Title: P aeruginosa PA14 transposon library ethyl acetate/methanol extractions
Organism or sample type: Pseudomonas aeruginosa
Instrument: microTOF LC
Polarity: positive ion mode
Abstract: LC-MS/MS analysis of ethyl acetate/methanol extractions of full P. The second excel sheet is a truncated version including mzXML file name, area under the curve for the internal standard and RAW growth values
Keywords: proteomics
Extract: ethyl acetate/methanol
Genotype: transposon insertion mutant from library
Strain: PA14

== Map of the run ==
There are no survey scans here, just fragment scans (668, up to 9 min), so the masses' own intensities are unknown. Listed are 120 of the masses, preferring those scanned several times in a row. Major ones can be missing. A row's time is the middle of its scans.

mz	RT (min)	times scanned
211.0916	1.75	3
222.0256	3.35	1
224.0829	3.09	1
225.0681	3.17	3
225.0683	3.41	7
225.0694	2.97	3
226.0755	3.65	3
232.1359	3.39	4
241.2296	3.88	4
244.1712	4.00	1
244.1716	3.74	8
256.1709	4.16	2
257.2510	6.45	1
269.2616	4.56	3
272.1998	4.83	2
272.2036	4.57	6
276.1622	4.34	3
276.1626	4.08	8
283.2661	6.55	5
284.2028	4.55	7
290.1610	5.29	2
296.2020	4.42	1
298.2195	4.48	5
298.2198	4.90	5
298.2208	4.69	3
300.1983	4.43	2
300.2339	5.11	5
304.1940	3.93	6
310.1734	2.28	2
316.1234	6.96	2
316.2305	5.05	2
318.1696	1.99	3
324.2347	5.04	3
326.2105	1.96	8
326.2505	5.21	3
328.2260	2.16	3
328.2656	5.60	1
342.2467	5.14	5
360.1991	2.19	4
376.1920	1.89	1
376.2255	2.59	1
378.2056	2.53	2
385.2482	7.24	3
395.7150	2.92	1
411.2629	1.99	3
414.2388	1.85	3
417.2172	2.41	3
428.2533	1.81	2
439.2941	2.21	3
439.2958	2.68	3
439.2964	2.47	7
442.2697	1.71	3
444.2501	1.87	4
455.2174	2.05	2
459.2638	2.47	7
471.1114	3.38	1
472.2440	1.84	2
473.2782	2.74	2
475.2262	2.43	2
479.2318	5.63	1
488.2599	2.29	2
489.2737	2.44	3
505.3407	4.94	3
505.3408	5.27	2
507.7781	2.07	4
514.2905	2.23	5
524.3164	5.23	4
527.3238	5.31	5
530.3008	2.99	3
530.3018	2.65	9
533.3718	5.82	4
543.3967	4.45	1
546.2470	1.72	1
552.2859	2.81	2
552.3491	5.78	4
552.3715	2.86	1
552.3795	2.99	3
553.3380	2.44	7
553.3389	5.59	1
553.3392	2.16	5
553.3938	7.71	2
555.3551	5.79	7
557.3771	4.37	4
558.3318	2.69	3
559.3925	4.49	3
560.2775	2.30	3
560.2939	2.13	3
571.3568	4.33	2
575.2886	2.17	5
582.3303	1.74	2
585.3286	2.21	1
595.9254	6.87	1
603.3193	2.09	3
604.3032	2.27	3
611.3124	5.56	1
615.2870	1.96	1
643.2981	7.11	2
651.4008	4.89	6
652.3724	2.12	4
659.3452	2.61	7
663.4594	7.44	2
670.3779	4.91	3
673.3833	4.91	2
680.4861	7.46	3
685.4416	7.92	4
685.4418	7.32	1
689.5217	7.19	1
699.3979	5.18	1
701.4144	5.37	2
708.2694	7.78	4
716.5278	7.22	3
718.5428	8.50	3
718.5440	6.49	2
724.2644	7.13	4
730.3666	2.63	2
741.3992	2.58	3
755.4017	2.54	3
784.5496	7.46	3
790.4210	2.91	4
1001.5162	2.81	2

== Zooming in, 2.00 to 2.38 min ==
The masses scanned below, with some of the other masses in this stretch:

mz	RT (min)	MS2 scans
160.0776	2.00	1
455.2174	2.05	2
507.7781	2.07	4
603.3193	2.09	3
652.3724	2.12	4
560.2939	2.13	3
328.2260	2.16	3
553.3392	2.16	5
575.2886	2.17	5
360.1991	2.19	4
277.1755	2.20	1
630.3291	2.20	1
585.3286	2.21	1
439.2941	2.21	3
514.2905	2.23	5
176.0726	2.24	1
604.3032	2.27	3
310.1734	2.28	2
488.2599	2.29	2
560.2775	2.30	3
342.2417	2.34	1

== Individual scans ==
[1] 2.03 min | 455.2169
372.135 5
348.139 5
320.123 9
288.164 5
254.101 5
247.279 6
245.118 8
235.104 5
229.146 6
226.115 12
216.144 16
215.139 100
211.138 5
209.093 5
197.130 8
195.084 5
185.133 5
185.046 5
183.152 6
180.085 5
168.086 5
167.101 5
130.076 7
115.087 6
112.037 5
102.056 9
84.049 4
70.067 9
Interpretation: Likely formula C20H30N4O8 ([M+H]+, ion C20H31N4O8+). A better scan would help confirm this.
Chance of each structure for C20H30N4O8 [M+H]+: CC(C)C(NC(=O)C1CCCN1C(=O)C(CCC(=O)O)NC(=O)C1CCC(=O)N1)C(=O)O (in silico): 0.13; none of these: 0.87
Assigned peaks: 348.139 C13H22N3O8+; 320.123 C15H18N3O5+; 245.118 C15H17O3+; 235.104 C7H15N4O5+; 229.146 C13H17N4+; 215.139 C10H19N2O3+; 211.138 C6H19N4O4+; 209.093 C10H13N2O3+; 185.133 C14H17+; 168.086 C5H14NO5+; 167.101 C5H15N2O4+; 115.087 C5H11N2O+; 102.056 C4H8NO2+

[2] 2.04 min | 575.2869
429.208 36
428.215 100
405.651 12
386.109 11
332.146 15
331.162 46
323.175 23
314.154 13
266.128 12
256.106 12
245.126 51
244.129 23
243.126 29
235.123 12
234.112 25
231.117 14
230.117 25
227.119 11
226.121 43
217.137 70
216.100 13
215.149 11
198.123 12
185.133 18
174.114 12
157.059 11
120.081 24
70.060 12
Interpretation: [M+H]+ of C27H38N6O8; probably NC(=O)CCC(NC(=O)C1CCCN1C(=O)C1CCCN1C(=O)C(N)Cc1ccccc1)C(=O)NC(CO)C(=O)O or a near isomer. A better scan would help confirm this.
Assigned peaks: 386.109 C17H16N5O6+; 244.129 C10H18N3O4+; 243.126 C13H15N4O+; 235.123 C16H15N2+; 234.112 C13H16NO3+; 231.117 C18H15+; 230.117 C14H16NO2+; 227.119 C14H15N2O+; 215.149 C9H19N4O2+; 198.123 C9H16N3O2+; 185.133 C14H17+; 174.114 C8H16NO3+; 120.081 C8H10N+

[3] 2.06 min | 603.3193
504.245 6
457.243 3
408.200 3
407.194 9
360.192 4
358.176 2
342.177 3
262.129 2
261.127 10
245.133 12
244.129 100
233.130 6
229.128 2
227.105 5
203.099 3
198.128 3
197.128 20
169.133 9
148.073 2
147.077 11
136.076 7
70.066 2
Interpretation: [M+H]+ of C29H42N6O8; probably CC(C)C(N)C(=O)N1CCCC1C(=O)NC(Cc1ccc(O)cc1)C(=O)N1CCCC1C(=O)NC(CCC(N)=O)C(=O)O or a near isomer. Likely class: Polypeptides.
Assigned peaks: 504.245 C24H34N5O7+; 261.127 C19H17O+; 244.129 C10H18N3O4+; 197.128 C10H17N2O2+; 169.133 C9H17N2O+; 147.077 C5H11N2O3+; 136.076 C8H10NO+

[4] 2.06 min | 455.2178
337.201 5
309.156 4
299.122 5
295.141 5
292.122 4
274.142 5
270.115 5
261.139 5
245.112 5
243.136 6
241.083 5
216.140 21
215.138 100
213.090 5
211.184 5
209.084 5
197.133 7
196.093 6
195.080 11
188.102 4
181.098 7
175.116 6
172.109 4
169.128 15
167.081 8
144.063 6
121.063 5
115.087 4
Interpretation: Likely formula C20H30N4O8 ([M+H]+, ion C20H31N4O8+). A better scan would help confirm this.
Chance of each structure for C20H30N4O8 [M+H]+: CC(C)C(NC(=O)C1CCCN1C(=O)C(CCC(=O)O)NC(=O)C1CCC(=O)N1)C(=O)O (in silico): 0.13; none of these: 0.87
Assigned peaks: 309.156 C14H21N4O4+; 261.139 C18H17N2+; 215.138 C10H19N2O3+; 213.090 C14H13O2+; 197.133 C15H17+; 196.093 C5H14N3O5+; 195.080 C14H11O+; 188.102 C7H14N3O3+; 181.098 C9H13N2O2+; 172.109 C7H14N3O2+; 167.081 C8H11N2O2+; 115.087 C5H11N2O+

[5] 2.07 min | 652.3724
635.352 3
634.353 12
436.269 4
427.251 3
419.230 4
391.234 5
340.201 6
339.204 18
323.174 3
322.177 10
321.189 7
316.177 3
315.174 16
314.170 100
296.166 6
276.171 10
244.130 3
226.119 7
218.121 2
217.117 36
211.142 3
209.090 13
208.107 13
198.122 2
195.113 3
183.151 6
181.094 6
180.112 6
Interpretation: Likely formula C30H49N7O9 ([M+H]+, ion C30H50N7O9+). Likely class: Polypeptides.
Chance of each structure for C30H49N7O9 [M+H]+: CC(C)CC(NC(=O)C1CCCN1C(=O)C(N)CCC(N)=O)C(=O)N1CCCC1C(=O)N1CCCC1C(=O)NC(C(=O)O)C(C)O (in silico): 0.13; none of these: 0.87
Assigned peaks: 634.353 C30H48N7O8+; 276.171 C15H22N3O2+; 226.119 C10H16N3O3+; 208.107 C10H14N3O2+; 183.151 C10H19N2O+; 181.094 C4H13N4O4+

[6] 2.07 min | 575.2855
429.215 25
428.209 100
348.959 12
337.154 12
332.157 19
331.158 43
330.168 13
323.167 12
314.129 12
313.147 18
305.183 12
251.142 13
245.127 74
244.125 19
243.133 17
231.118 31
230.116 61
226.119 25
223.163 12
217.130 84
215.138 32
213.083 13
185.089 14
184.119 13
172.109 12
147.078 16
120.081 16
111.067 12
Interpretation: [M+H]+ of C27H38N6O8; probably NC(=O)CCC(NC(=O)C1CCCN1C(=O)C1CCCN1C(=O)C(N)Cc1ccccc1)C(=O)NC(CO)C(=O)O or a near isomer. Likely class: Polypeptides. A better scan would help confirm this.
Assigned peaks: 251.142 C18H19O+; 245.127 C14H17N2O2+; 244.125 C5H18N5O6+; 226.119 C10H16N3O3+; 217.130 C8H17N4O3+; 215.138 C10H19N2O3+; 213.083 C4H13N4O6+; 184.119 C7H14N5O+; 172.109 C7H14N3O2+; 147.078 C5H11N2O3+; 120.081 C8H10N+; 111.067 C4H7N4+

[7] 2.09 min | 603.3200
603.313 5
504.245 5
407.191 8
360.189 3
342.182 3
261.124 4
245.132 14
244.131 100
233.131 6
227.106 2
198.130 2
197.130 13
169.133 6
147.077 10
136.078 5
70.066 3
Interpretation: [M+H]+ of C29H42N6O8; probably CC(C)C(N)C(=O)N1CCCC1C(=O)NC(Cc1ccc(O)cc1)C(=O)N1CCCC1C(=O)NC(CCC(N)=O)C(=O)O or a near isomer. Likely class: Polypeptides.
Assigned peaks: 603.313 C29H43N6O8+ precursor; 504.245 C24H34N5O7+; 197.130 C10H17N2O2+; 169.133 C9H17N2O+; 147.077 C5H11N2O3+

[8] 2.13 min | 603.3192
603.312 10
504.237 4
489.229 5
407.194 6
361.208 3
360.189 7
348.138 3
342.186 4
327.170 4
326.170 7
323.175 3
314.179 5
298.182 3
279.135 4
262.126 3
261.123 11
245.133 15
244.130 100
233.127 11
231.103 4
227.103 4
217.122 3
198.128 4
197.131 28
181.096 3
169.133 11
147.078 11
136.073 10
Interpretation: [M+H]+ of C29H42N6O8; probably CC(C)C(N)C(=O)N1CCCC1C(=O)NC(Cc1ccc(O)cc1)C(=O)N1CCCC1C(=O)NC(CCC(N)=O)C(=O)O or a near isomer. Likely class: Polypeptides. A better scan would help confirm this.
Assigned peaks: 603.312 C29H43N6O8+ precursor; 504.237 C25H34N3O8+; 261.123 C14H17N2O3+; 244.130 C10H18N3O4+; 233.127 C13H17N2O2+; 198.128 C14H16N+; 197.131 C15H17+; 169.133 C9H17N2O+; 147.078 C5H11N2O3+

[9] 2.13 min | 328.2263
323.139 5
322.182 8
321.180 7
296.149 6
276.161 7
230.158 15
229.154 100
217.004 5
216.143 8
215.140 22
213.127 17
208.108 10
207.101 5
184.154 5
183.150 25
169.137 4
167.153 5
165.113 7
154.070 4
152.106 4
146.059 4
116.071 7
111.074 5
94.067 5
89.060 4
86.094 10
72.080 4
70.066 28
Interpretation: [M+H]+ of C16H29N3O4; a weak lead is Ile-Pro-Val, CCC(C)C(N)C(=O)N1CCCC1C(=O)NC(C(=O)O)C(C)C or something close to it. Likely class: Carboxylic acids and derivatives.
Assigned peaks: 229.154 C11H21N2O3+; 215.140 C10H19N2O3+; 213.127 C15H17O+; 183.150 C10H19N2O+; 167.153 C10H19N2+; 165.113 C7H17O4+; 152.106 C9H14NO+; 146.059 C9H8NO+; 116.071 C5H10NO2+; 94.067 C6H8N+; 72.080 C4H10N+; 70.066 C4H8N+

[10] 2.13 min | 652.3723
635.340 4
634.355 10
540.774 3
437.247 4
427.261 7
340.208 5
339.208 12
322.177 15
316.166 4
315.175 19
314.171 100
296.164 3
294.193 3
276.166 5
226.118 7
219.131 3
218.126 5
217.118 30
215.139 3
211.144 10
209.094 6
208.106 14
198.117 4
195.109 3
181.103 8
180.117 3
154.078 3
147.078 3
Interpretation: Likely formula C30H49N7O9 ([M+H]+, ion C30H50N7O9+). A better scan would help confirm this.
Chance of each structure for C30H49N7O9 [M+H]+: CC(C)CC(NC(=O)C1CCCN1C(=O)C(N)CCC(N)=O)C(=O)N1CCCC1C(=O)N1CCCC1C(=O)NC(C(=O)O)C(C)O (in silico): 0.11; none of these: 0.89
Assigned peaks: 635.340 C30H47N6O9+; 634.355 C30H48N7O8+; 276.166 C10H22N5O4+; 226.118 C10H16N3O3+; 211.144 C11H19N2O2+

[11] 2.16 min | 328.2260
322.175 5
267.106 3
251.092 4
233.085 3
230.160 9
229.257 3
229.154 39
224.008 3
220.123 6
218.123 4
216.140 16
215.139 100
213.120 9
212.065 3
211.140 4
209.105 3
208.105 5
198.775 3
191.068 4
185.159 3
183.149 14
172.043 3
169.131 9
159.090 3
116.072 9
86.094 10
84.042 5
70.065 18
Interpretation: Ion formula probably C16H30N3O4+. A better scan would help confirm this.
Chance of each structure for C16H29N3O4 [M+H]+: CCC(C)C(NC(=O)C1CCCN1C(=O)C(N)C(C)C)C(=O)O: 0.14; Diprotin B, CC(C)CC(NC(=O)C1CCCN1C(=O)C(N)C(C)C)C(=O)O: 0.14; Ile-Pro-Val, CCC(C)C(N)C(=O)N1CCCC1C(=O)NC(C(=O)O)C(C)C: 0.06; none of these: 0.66
Assigned peaks: 229.154 C11H21N2O3+; 215.139 C10H19N2O3+; 183.149 C10H19N2O+; 116.072 C5H10NO2+; 70.065 C4H8N+

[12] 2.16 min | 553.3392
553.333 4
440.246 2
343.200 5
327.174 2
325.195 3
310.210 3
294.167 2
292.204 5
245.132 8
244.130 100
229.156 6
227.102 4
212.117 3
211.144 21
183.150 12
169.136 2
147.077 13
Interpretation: [M+H]+ of C26H44N6O7; a weak lead is CC(C)CC(N)C(=O)N1CCCC1C(=O)NC(C(=O)N1CCCC1C(=O)NC(CCC(N)=O)C(=O)O)C(C)C or something close to it.
Assigned peaks: 553.333 C26H45N6O7+ precursor; 244.130 C10H18N3O4+; 211.144 C11H19N2O2+; 183.150 C10H19N2O+; 147.077 C5H11N2O3+

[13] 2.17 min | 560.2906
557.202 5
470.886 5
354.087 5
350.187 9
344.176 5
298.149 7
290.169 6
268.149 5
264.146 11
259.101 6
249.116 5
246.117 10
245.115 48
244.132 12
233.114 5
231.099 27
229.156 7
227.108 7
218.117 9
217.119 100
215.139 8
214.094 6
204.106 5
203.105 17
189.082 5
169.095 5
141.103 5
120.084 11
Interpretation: Likely formula C24H41N5O10 ([M+H]+, ion C24H42N5O10+). Likely class: Polypeptides. A better scan would help confirm this.
Chance of each structure for C24H41N5O10 [M+H]+: CCC(C)C(NC(=O)C(CCC(=O)O)NC(=O)C(N)C(C)O)C(=O)N1CCCC1C(=O)NC(C(=O)O)C(C)O (in silico): 0.10; CC(C)CC(NC(=O)C(CCC(=O)O)NC(=O)C(N)C(C)O)C(=O)N1CCCC1C(=O)NC(C(=O)O)C(C)O (in silico): 0.06; none of these: 0.84
Assigned peaks: 354.087 C9H16N5O10+; 350.187 C21H24N3O2+; 344.176 C10H26N5O8+; 290.169 C12H24N3O5+; 268.149 C9H22N3O6+; 233.114 C9H17N2O5+; 229.156 C11H21N2O3+; 227.108 C15H15O2+; 218.117 C13H16NO2+; 217.119 C9H17N2O4+; 215.139 C10H19N2O3+; 203.105 C13H15O2+; 141.103 C7H13N2O+

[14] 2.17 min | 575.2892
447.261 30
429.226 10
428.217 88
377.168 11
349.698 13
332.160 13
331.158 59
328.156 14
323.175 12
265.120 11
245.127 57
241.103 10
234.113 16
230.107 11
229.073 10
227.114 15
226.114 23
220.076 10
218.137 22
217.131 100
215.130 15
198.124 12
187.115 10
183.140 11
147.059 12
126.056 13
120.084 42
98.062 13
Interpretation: [M+H]+ of C27H38N6O8; a weak lead is NC(=O)CCC(NC(=O)C1CCCN1C(=O)C1CCCN1C(=O)C(N)Cc1ccccc1)C(=O)NC(CO)C(=O)O or something close to it. A better scan would help confirm this.
Assigned peaks: 328.156 C19H22NO4+; 323.175 C20H23N2O2+; 234.113 C13H16NO3+; 226.114 C5H16N5O5+; 220.076 C15H10NO+; 198.124 C9H16N3O2+; 126.056 C6H8NO2+

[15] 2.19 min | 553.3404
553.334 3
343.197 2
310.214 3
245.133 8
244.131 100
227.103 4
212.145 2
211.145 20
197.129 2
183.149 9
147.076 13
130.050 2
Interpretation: [M+H]+ of C26H44N6O7; a weak lead is CC(C)CC(N)C(=O)N1CCCC1C(=O)NC(C(=O)N1CCCC1C(=O)NC(CCC(N)=O)C(=O)O)C(C)C or something close to it.
Assigned peaks: 553.334 C26H45N6O7+ precursor; 211.145 C11H19N2O2+; 183.149 C10H19N2O+; 147.076 C5H11N2O3+

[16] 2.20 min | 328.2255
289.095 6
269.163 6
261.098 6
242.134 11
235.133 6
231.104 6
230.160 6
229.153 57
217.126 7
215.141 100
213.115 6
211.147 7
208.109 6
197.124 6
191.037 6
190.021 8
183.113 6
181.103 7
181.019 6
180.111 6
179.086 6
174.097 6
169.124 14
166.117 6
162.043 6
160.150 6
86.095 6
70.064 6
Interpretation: Ion formula probably C16H30N3O4+. A better scan would help confirm this.
Chance of each structure for C16H29N3O4 [M+H]+: Ile-Pro-Val, CCC(C)C(N)C(=O)N1CCCC1C(=O)NC(C(=O)O)C(C)C: 0.09; CCC(C)C(NC(=O)C1CCCN1C(=O)C(N)C(C)C)C(=O)O: 0.08; Diprotin B, CC(C)CC(NC(=O)C1CCCN1C(=O)C(N)C(C)C)C(=O)O: 0.05; none of these: 0.78
Assigned peaks: 235.133 C14H19O3+; 229.153 C11H21N2O3+; 183.113 C9H15N2O2+; 179.086 C14H11+; 166.117 C5H16N3O3+; 86.095 C5H12N+; 70.064 C4H8N+

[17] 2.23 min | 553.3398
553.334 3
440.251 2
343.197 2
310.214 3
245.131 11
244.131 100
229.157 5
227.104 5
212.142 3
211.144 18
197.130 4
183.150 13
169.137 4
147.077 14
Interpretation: [M+H]+ of C26H44N6O7; a weak lead is CC(C)CC(N)C(=O)N1CCCC1C(=O)NC(C(=O)N1CCCC1C(=O)NC(CCC(N)=O)C(=O)O)C(C)C or something close to it.
Assigned peaks: 553.334 C26H45N6O7+ precursor; 229.157 C16H21O+; 211.144 C11H19N2O2+; 183.150 C10H19N2O+; 147.077 C5H11N2O3+

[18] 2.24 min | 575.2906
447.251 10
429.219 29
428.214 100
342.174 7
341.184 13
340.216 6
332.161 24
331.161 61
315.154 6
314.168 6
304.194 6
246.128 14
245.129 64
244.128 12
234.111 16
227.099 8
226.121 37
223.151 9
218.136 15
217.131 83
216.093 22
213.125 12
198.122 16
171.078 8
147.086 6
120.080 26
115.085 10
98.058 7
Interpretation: [M+H]+ of C27H38N6O8; a weak lead is NC(=O)CCC(NC(=O)C1CCCN1C(=O)C1CCCN1C(=O)C(N)Cc1ccccc1)C(=O)NC(CO)C(=O)O or something close to it. A better scan would help confirm this.
Assigned peaks: 246.128 C18H16N+; 245.129 C14H17N2O2+; 227.099 C5H15N4O6+; 213.125 C10H17N2O3+; 171.078 C7H11N2O3+; 120.080 C8H10N+

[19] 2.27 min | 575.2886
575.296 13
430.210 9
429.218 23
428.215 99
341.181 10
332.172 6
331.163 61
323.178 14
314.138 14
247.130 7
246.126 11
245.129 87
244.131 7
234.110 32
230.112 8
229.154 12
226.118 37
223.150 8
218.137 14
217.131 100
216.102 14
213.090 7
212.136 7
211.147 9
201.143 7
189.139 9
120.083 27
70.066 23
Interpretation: [M+H]+ of C27H38N6O8; probably NC(=O)CCC(NC(=O)C1CCCN1C(=O)C1CCCN1C(=O)C(N)Cc1ccccc1)C(=O)NC(CO)C(=O)O or a near isomer. Likely class: Polypeptides.
Assigned peaks: 245.129 C14H17N2O2+; 229.154 C11H21N2O3+; 226.118 C10H16N3O3+; 216.102 C13H14NO2+; 212.136 C5H18N5O4+; 211.147 C16H19+; 189.139 C12H17N2+; 70.066 C4H8N+

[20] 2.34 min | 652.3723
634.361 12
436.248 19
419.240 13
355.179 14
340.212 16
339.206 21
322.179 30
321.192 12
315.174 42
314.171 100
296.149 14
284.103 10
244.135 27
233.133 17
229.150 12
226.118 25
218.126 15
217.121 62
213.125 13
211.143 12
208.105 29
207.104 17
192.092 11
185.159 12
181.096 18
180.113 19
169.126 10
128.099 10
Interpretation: Likely formula C30H49N7O9 ([M+H]+, ion C30H50N7O9+). A better scan would help confirm this.
Chance of each structure for C30H49N7O9 [M+H]+: CC(C)CC(NC(=O)C1CCCN1C(=O)C(N)CCC(N)=O)C(=O)N1CCCC1C(=O)N1CCCC1C(=O)NC(C(=O)O)C(C)O (in silico): 0.11; none of these: 0.89
Assigned peaks: 634.361 C30H48N7O8+; 284.103 C15H14N3O3+; 226.118 C10H16N3O3+; 213.125 C10H17N2O3+; 211.143 C11H19N2O2+; 208.105 C5H14N5O4+; 181.096 C9H13N2O2+; 180.113 C9H14N3O+

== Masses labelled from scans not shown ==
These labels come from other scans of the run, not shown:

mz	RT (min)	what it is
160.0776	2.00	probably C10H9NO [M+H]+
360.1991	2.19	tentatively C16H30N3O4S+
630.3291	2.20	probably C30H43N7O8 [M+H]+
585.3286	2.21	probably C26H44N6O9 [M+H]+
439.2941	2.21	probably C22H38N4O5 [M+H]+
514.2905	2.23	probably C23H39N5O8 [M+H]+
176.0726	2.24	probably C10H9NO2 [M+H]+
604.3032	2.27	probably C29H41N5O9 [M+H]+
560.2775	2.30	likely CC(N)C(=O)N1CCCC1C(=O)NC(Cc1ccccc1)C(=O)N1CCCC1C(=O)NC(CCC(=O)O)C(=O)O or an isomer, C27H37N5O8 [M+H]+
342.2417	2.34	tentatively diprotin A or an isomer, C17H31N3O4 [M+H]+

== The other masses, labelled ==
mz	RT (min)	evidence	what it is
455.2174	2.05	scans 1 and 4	probably C20H30N4O8 [M+H]+
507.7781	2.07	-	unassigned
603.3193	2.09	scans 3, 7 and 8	likely CC(C)C(N)C(=O)N1CCCC1C(=O)NC(Cc1ccc(O)cc1)C(=O)N1CCCC1C(=O)NC(CCC(N)=O)C(=O)O or an isomer, C29H42N6O8 [M+H]+
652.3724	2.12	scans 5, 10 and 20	probably C30H49N7O9 [M+H]+
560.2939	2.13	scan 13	probably C24H41N5O10 [M+H]+
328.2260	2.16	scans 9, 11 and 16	tentatively Ile-Pro-Val or an isomer, C16H29N3O4 [M+H]+
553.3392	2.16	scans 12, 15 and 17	tentatively CC(C)CC(N)C(=O)N1CCCC1C(=O)NC(C(=O)N1CCCC1C(=O)NC(CCC(N)=O)C(=O)O)C(C)C or an isomer, C26H44N6O7 [M+H]+
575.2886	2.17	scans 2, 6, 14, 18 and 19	likely NC(=O)CCC(NC(=O)C1CCCN1C(=O)C1CCCN1C(=O)C(N)Cc1ccccc1)C(=O)NC(CO)C(=O)O or an isomer, C27H38N6O8 [M+H]+
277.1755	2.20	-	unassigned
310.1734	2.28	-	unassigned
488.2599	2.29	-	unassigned